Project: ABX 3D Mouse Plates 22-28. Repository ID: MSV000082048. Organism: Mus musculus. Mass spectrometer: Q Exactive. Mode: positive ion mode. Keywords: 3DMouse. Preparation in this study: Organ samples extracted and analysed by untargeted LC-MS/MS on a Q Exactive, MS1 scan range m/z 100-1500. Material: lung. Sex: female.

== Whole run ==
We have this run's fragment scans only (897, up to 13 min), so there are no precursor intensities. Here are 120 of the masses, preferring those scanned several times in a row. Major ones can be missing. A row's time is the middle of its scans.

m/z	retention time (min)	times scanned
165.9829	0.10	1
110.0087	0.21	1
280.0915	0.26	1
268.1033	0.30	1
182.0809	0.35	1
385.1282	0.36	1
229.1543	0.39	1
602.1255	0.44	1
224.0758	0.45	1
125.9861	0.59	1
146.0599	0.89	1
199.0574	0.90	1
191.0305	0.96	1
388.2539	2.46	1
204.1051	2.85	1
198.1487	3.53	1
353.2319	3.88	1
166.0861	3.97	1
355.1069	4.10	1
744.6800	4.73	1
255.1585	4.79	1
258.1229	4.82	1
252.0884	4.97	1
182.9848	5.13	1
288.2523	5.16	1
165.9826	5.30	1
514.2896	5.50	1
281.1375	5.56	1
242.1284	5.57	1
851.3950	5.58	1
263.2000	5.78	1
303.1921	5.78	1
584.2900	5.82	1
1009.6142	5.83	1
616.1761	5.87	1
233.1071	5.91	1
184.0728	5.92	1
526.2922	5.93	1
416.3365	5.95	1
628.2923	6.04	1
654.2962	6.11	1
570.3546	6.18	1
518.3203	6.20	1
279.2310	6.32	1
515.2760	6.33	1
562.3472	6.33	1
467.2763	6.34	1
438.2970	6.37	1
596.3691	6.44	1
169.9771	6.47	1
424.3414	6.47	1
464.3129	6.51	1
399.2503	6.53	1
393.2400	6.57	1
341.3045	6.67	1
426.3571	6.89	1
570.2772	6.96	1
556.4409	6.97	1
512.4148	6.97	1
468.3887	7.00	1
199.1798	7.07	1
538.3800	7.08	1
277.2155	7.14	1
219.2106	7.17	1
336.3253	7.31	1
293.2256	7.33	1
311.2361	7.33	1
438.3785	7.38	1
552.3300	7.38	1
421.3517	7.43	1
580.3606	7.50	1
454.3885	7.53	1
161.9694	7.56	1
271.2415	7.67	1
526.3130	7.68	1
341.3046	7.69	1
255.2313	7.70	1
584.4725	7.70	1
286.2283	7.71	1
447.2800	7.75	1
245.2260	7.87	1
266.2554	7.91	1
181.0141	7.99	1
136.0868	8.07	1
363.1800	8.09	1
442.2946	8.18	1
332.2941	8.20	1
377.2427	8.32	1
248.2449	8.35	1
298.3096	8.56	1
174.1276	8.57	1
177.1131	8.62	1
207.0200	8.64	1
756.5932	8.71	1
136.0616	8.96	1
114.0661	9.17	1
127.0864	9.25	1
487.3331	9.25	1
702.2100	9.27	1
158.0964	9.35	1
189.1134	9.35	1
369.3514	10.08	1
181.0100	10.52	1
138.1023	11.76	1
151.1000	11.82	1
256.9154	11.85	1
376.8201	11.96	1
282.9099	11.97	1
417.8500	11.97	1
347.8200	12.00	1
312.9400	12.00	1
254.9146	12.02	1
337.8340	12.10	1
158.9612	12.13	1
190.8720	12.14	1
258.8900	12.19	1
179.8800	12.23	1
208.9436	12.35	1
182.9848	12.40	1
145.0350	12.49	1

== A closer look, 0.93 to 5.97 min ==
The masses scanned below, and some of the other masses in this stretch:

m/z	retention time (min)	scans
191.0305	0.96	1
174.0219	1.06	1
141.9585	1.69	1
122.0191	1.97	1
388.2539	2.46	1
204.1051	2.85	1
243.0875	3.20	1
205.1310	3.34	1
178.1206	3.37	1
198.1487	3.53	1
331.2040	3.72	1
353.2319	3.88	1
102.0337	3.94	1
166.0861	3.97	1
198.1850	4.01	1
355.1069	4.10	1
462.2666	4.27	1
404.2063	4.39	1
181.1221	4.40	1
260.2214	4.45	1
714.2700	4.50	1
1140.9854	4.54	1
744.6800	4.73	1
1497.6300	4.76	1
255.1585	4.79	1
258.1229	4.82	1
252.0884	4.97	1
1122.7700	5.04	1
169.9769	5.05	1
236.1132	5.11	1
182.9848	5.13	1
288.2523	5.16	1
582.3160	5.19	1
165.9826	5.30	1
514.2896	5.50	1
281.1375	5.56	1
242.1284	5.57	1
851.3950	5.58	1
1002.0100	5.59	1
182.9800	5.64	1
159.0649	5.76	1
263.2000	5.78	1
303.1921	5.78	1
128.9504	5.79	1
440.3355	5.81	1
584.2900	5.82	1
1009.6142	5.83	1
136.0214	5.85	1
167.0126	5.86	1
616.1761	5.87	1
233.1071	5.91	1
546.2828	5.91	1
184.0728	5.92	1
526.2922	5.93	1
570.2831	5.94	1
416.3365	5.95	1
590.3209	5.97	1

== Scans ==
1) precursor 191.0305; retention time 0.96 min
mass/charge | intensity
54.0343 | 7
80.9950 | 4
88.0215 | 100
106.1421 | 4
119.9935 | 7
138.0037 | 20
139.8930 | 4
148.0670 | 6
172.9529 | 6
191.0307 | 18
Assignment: Ion C6H11N2OS2+, likely [M+H]+ of C6H10N2OS2; structure open.
Chance of each structure for C6H10N2OS2 [M+H]+: 0.05 N#CCCSC(=S)NCCO (in silico) | 0.05 CN(C)C(=S)S(=O)CCC#N (in silico) | 0.90 not listed
Peak assignments: 191.0307 = C6H11N2OS2+ precursor | 138.0037 = C3H8NOS2+ loss of C3H3N | 119.9935 = C3H6NS2+ loss of C3H5NO | 88.0215 = C3H6NS+ | 54.0343 = C3H4N+

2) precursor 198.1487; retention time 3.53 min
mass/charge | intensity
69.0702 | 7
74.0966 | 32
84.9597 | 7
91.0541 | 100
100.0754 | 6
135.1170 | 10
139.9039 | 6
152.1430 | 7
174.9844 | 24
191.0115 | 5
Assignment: Ion formula C11H20NO2+; adduct and structure open.
Peak assignments: 152.1430 = C10H18N+ loss of CH2O2 | 135.1170 = C10H15+ loss of CH5NO2 | 100.0754 = C5H10NO+ loss of C6H10O | 91.0541 = C7H7+ | 74.0966 = C4H12N+ | 69.0702 = C5H9+

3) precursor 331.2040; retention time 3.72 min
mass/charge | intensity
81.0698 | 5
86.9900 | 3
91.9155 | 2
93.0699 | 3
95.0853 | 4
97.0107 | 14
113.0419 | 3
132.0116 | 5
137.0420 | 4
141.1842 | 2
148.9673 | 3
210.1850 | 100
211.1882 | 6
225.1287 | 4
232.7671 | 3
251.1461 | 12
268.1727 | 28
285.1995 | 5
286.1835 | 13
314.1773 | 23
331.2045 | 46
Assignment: Ion formula C16H31N2O3S+; adduct and structure open. Class: Carboxylic acids and derivatives.
Peak assignments: 331.2045 = C16H31N2O3S+ precursor | 314.1773 = C16H28NO3S+ loss of NH3 | 286.1835 = C15H28NO2S+ loss of CH3NO | 285.1995 = C15H29N2OS+ loss of CH2O2 | 268.1727 = C15H26NOS+ loss of CH5NO2 | 251.1461 = C15H23OS+ | 210.1850 = C13H24NO+ | 132.0116 = C4H6NO2S+ | 97.0107 = C5H5S+ | 95.0853 = C7H11+ | 81.0698 = C6H9+

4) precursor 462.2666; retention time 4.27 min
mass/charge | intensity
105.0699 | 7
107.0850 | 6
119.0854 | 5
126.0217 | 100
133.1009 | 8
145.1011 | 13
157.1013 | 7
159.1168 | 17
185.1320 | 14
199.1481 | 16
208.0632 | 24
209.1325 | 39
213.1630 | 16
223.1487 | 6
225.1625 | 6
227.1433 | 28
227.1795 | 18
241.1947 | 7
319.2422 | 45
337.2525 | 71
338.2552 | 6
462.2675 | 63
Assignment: Level 3: related to the [M+H-2H2O]+ ion of Taurodeoxycholic acid, CC(CCC(=O)NCCS(=O)(=O)O)C1CCC2C3CCC4CC(O)CCC4(C)C3CC(O)C12C, with -H2 (-2.0157 Da). That gives C26H40NO4S+. The scaffold is a hypothesis.
Peak assignments: 462.2675 = C26H40NO4S+ precursor | 337.2525 = C24H33O+ | 319.2422 = C24H31+ | 241.1947 = C18H25+ | 227.1795 = C17H23+ | 227.1433 = C16H19O+ | 223.1487 = C17H19+ | 213.1630 = C16H21+ | 209.1325 = C16H17+ | 208.0632 = C7H14NO4S+ | 199.1481 = C15H19+ | 185.1320 = C14H17+ | 159.1168 = C12H15+ | 157.1013 = C12H13+ | 145.1011 = C11H13+ | 133.1009 = C10H13+ | 126.0217 = C2H8NO3S+ | 119.0854 = C9H11+ | 107.0850 = C8H11+ | 105.0699 = C8H9+

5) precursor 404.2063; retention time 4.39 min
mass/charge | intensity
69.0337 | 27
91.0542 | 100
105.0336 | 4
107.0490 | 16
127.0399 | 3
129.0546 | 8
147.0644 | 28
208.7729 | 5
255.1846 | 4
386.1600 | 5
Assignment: Ion formula C22H30NO6+; adduct and structure open.
Peak assignments: 147.0644 = C6H11O4+ | 129.0546 = C6H9O3+ | 107.0490 = C7H7O+ | 105.0336 = C7H5O+ | 91.0542 = C7H7+ | 69.0337 = C4H5O+

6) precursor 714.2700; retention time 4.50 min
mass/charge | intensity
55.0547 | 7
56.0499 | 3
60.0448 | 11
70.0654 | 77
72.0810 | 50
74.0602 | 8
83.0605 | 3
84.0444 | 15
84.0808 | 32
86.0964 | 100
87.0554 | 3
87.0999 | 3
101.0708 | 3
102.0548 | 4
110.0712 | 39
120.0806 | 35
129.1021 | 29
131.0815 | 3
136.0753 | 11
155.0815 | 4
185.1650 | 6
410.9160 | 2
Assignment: Small ions: 136.0753 C8H10NO+, 129.1021 C6H13N2O+, 120.0806 C8H10N+, 110.0712 C5H8N3+, 86.0964 C5H12N+, 84.0808 C5H10N+, 84.0444 C4H6NO+, 74.0602 C3H8NO+, 72.0810 C4H10N+, 70.0654 C4H8N+, 60.0448 C2H6NO+, 55.0547 C4H7+. Candidate ion formulas, none certain: C23H48N5O18S+, score 0.11.

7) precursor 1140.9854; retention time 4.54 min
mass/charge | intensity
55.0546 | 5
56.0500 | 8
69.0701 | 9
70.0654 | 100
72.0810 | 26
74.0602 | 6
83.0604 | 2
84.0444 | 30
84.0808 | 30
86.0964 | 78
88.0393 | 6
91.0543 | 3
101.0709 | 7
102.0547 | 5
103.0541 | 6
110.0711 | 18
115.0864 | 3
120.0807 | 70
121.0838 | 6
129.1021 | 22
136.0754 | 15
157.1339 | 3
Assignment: Small ions: 136.0754 C8H10NO+, 129.1021 C6H13N2O+, 120.0807 C8H10N+, 110.0711 C5H8N3+, 103.0541 C8H7+, 102.0547 C4H8NO2+, 101.0709 C4H9N2O+, 88.0393 C3H6NO2+, 86.0964 C5H12N+, 84.0808 C5H10N+, 84.0444 C4H6NO+, 74.0602 C3H8NO+, 72.0810 C4H10N+, 70.0654 C4H8N+, 69.0701 C5H9+, 55.0546 C4H7+.

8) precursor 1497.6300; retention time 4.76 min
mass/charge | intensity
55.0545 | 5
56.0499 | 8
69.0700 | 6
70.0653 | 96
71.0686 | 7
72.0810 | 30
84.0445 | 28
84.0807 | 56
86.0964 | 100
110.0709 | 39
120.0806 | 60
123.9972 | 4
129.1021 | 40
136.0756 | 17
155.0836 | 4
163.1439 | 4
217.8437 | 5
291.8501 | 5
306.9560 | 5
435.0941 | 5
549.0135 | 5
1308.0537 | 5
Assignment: Small ions: 136.0756 C8H10NO+, 129.1021 C6H13N2O+, 120.0806 C8H10N+, 110.0709 C5H8N3+, 86.0964 C5H12N+, 84.0807 C5H10N+, 84.0445 C4H6NO+, 72.0810 C4H10N+, 70.0653 C4H8N+, 69.0700 C5H9+, 56.0499 C3H6N+.

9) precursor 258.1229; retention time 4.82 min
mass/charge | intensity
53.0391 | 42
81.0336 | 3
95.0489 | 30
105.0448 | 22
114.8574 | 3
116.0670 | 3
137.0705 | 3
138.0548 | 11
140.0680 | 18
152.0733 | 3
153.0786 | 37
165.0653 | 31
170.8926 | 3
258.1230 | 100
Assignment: Ion C14H16N3O2+, likely [M+H]+ of C14H15N3O2; structure open.
Chance of each structure for C14H15N3O2 [M+H]+: 0.37 2,5-dimethoxy-4-phenyldiazenylaniline, COc1cc(N=Nc2ccccc2)c(OC)cc1N | 0.05 2-(dimethylamino)-5-phenyldiazenylbenzene-1,3-diol, CN(C)c1c(O)cc(N=Nc2ccccc2)cc1O | 0.04 6-hydroxy-1,4,5-trimethyl-3-phenyldiazenylpyridin-2-one, Cc1c(C)c(O)n(C)c(=O)c1N=Nc1ccccc1 | 0.54 not listed
Peak assignments: 258.1230 = C14H16N3O2+ precursor | 165.0653 = C8H9N2O2+ loss of C6H7N | 153.0786 = C8H11NO2+• | 138.0548 = C7H8NO2+ | 137.0705 = C7H9N2O+ | 105.0448 = C6H5N2+ | 95.0489 = C6H7O+ | 81.0336 = C5H5O+ | 53.0391 = C4H5+

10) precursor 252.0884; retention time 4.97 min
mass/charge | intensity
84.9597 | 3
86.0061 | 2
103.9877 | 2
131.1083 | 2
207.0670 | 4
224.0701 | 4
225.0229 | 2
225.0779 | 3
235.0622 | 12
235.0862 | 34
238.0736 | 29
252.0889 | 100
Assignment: Precursor loses NH3 to 235.0622, HCN to 225.0779, CH3NO to 207.0670.

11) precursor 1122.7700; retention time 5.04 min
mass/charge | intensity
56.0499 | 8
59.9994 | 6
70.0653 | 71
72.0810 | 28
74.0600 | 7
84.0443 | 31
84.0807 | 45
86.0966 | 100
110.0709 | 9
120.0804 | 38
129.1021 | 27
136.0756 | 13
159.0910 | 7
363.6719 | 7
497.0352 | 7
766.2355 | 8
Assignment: Small ions: 159.0910 C10H11N2+, 136.0756 C8H10NO+, 129.1021 C6H13N2O+, 120.0804 C8H10N+, 110.0709 C5H8N3+, 86.0966 C5H12N+, 84.0807 C5H10N+, 84.0443 C4H6NO+, 74.0600 C3H8NO+, 72.0810 C4H10N+, 70.0653 C4H8N+, 56.0499 C3H6N+.

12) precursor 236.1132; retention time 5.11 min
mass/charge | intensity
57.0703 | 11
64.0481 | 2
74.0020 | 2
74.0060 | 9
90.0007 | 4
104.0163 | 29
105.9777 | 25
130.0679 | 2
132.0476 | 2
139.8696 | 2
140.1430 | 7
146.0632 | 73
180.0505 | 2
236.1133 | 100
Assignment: Candidate ion formulas, none certain: C10H22NOS2+, score 0.88. If right, neutral C10H21NOS2, [M+H]+. If C10H22NOS2+: peaks explained: 146.0632 C6H12NOS+, 140.1430 C9H18N+, 105.9777 C2H4NS2+, 104.0163 C3H6NOS+, 90.0007 C2H4NOS+, 74.0060 C2H4NS+, 57.0703 C4H9+.

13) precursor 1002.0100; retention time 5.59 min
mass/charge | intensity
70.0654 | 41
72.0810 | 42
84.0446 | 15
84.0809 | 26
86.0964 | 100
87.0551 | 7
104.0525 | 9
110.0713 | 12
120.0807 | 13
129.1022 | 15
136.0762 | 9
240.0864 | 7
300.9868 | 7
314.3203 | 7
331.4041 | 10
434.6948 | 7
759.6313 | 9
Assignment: Small ions: 129.1022 C6H13N2O+, 120.0807 C8H10N+, 110.0713 C5H8N3+, 87.0551 C3H7N2O+, 86.0964 C5H12N+, 84.0809 C5H10N+, 84.0446 C4H6NO+, 72.0810 C4H10N+, 70.0654 C4H8N+.

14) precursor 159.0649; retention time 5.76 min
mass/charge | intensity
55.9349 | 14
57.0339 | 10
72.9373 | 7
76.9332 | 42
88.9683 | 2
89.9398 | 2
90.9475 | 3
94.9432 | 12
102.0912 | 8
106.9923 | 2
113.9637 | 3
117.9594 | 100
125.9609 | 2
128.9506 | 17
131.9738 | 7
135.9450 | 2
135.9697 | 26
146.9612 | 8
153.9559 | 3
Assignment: Ion C7H11O4+, likely [M+H]+ of C7H10O4; structure open. Some main peaks are unassigned, so the spectrum may be mixed.

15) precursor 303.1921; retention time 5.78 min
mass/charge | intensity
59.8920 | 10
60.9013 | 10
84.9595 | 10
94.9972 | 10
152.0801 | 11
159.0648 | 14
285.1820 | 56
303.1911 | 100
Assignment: Tentatively the lipid FA 17:3;O (C17H28O3, [M+Na]+). A better scan would help confirm this.
Peak assignments: 303.1911 = C17H28NaO3+ precursor | 285.1820 = C17H26NaO2+ loss of H2O

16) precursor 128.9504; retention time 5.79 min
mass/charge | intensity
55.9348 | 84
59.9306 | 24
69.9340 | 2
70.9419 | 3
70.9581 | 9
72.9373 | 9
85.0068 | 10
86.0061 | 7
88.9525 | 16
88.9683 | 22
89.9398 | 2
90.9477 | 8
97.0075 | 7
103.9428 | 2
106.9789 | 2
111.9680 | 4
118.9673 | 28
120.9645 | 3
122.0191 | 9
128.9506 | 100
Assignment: Likely inorganic or metal-containing ion.

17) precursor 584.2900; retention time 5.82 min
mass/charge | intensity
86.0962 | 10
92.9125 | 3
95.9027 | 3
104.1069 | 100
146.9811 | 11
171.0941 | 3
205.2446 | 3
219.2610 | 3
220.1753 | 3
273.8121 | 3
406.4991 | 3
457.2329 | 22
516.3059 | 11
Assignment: Small ions: 104.1069 C5H14NO+, 86.0962 C5H12N+.

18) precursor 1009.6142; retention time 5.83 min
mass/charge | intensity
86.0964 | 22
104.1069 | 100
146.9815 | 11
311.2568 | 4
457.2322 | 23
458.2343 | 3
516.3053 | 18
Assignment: Small ions: 104.1069 C5H14NO+, 86.0964 C5H12N+.

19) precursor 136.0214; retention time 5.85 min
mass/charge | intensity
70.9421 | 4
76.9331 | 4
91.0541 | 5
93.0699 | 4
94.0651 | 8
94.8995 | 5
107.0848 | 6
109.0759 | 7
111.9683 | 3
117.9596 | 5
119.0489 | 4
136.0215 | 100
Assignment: Likely inorganic or metal-containing ion. A better scan would help confirm this.

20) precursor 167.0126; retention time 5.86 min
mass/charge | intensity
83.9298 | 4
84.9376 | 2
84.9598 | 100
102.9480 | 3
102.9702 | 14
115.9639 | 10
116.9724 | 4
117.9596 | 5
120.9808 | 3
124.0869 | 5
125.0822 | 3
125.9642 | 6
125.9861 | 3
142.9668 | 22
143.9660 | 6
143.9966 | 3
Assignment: Likely inorganic or metal-containing ion.

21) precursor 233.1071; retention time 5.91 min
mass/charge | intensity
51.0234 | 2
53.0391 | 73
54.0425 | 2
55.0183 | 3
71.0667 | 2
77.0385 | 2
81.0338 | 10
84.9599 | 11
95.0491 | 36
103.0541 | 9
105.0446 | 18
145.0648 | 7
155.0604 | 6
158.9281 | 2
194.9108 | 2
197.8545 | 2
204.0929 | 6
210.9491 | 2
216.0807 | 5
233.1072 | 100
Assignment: Ion C16H13N2+, likely [M+H]+ of C16H12N2; structure open.
Peak assignments: 233.1072 = C16H13N2+ precursor | 216.0807 = C16H10N+ loss of NH3 | 155.0604 = C10H7N2+ loss of C6H6 | 105.0446 = C6H5N2+ | 103.0541 = C8H7+ | 53.0391 = C4H5+

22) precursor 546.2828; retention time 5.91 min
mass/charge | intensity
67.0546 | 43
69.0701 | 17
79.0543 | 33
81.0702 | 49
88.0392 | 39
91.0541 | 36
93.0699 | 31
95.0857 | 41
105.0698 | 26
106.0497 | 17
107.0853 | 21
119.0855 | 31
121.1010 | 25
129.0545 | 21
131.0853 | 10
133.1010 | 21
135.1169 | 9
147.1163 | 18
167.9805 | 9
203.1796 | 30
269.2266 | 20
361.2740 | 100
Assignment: Tentatively the lipid LPS 20:4 (C26H44NO9P, [M+H]+).
Peak assignments: 361.2740 = C23H37O3+ | 269.2266 = C20H29+ | 203.1796 = C15H23+ | 147.1163 = C11H15+ | 135.1169 = C10H15+ | 133.1010 = C10H13+ | 131.0853 = C10H11+ | 129.0545 = C6H9O3+ | 121.1010 = C9H13+ | 119.0855 = C9H11+ | 107.0853 = C8H11+ | 106.0497 = C3H8NO3+ | 105.0698 = C8H9+ | 95.0857 = C7H11+ | 93.0699 = C7H9+ | 91.0541 = C7H7+ | 88.0392 = C3H6NO2+ | 81.0702 = C6H9+ | 79.0543 = C6H7+ | 69.0701 = C5H9+ | 67.0546 = C5H7+

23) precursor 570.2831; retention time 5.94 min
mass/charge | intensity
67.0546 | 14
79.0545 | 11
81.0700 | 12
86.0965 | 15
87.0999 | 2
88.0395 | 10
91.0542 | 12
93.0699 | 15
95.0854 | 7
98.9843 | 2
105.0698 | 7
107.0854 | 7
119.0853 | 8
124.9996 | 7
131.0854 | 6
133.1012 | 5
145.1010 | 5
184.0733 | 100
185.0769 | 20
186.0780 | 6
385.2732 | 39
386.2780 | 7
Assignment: Tentatively the lipid LPS 22:6 (C28H44NO9P, [M+H]+). A better scan would help confirm this.
Peak assignments: 385.2732 = C25H37O3+ | 184.0733 = C5H15NO4P+ | 145.1010 = C11H13+ | 133.1012 = C10H13+ | 131.0854 = C10H11+ | 124.9996 = C2H6O4P+ | 119.0853 = C9H11+ | 107.0854 = C8H11+ | 105.0698 = C8H9+ | 95.0854 = C7H11+ | 93.0699 = C7H9+ | 91.0542 = C7H7+ | 88.0395 = C3H6NO2+ | 86.0965 = C5H12N+ | 81.0700 = C6H9+ | 79.0545 = C6H7+ | 67.0546 = C5H7+

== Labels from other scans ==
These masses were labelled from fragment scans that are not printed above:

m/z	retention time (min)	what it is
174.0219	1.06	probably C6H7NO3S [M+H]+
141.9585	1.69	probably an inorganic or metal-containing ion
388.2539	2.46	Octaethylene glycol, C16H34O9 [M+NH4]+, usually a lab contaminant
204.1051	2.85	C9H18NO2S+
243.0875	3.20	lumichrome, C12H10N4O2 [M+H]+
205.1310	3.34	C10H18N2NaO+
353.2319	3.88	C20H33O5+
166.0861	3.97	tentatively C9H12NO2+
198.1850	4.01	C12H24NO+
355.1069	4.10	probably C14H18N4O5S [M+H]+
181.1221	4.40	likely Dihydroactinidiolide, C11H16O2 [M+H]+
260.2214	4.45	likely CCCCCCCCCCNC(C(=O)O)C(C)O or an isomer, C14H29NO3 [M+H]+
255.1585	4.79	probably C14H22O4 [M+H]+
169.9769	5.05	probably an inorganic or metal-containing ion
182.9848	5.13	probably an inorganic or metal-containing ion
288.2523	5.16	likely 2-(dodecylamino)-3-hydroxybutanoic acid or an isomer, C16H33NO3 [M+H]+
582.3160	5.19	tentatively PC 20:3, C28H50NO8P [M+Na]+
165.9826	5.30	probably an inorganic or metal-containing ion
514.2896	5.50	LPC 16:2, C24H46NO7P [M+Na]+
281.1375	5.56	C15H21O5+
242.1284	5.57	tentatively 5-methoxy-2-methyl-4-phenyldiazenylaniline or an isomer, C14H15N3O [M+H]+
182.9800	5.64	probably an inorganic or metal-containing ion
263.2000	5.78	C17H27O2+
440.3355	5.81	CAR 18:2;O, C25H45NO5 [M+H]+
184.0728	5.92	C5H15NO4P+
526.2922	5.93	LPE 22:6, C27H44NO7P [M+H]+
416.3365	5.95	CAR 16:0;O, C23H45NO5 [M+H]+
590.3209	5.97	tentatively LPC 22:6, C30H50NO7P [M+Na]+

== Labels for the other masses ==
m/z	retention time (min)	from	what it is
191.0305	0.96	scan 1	probably C6H10N2OS2 [M+H]+
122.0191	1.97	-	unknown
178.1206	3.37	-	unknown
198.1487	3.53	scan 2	C11H20NO2+
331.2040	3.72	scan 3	C16H31N2O3S+
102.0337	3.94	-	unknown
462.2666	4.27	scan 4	C26H40NO4S+
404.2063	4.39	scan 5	C22H30NO6+
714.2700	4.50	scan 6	unknown
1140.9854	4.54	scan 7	unknown
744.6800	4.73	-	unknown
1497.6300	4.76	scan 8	unknown
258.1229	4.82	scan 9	probably C14H15N3O2 [M+H]+
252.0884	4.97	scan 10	unknown
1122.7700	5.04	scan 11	unknown
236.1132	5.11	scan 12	unknown
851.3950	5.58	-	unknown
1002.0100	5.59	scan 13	unknown
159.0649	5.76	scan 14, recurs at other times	probably C7H10O4 [M+H]+ (the spectrum may be mixed) (perhaps background, or a peak's tail)
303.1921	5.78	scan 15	tentatively FA 17:3;O, C17H28O3 [M+Na]+
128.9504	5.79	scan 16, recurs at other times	probably an inorganic or metal-containing ion (perhaps background, or a peak's tail)
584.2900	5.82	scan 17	unknown
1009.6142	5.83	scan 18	unknown
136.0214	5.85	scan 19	probably an inorganic or metal-containing ion
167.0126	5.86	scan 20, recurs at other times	probably an inorganic or metal-containing ion (perhaps background, or a peak's tail)
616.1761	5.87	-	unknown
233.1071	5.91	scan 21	probably C16H12N2 [M+H]+
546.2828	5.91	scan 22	tentatively LPS 20:4, C26H44NO9P [M+H]+
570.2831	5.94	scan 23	tentatively LPS 22:6, C28H44NO9P [M+H]+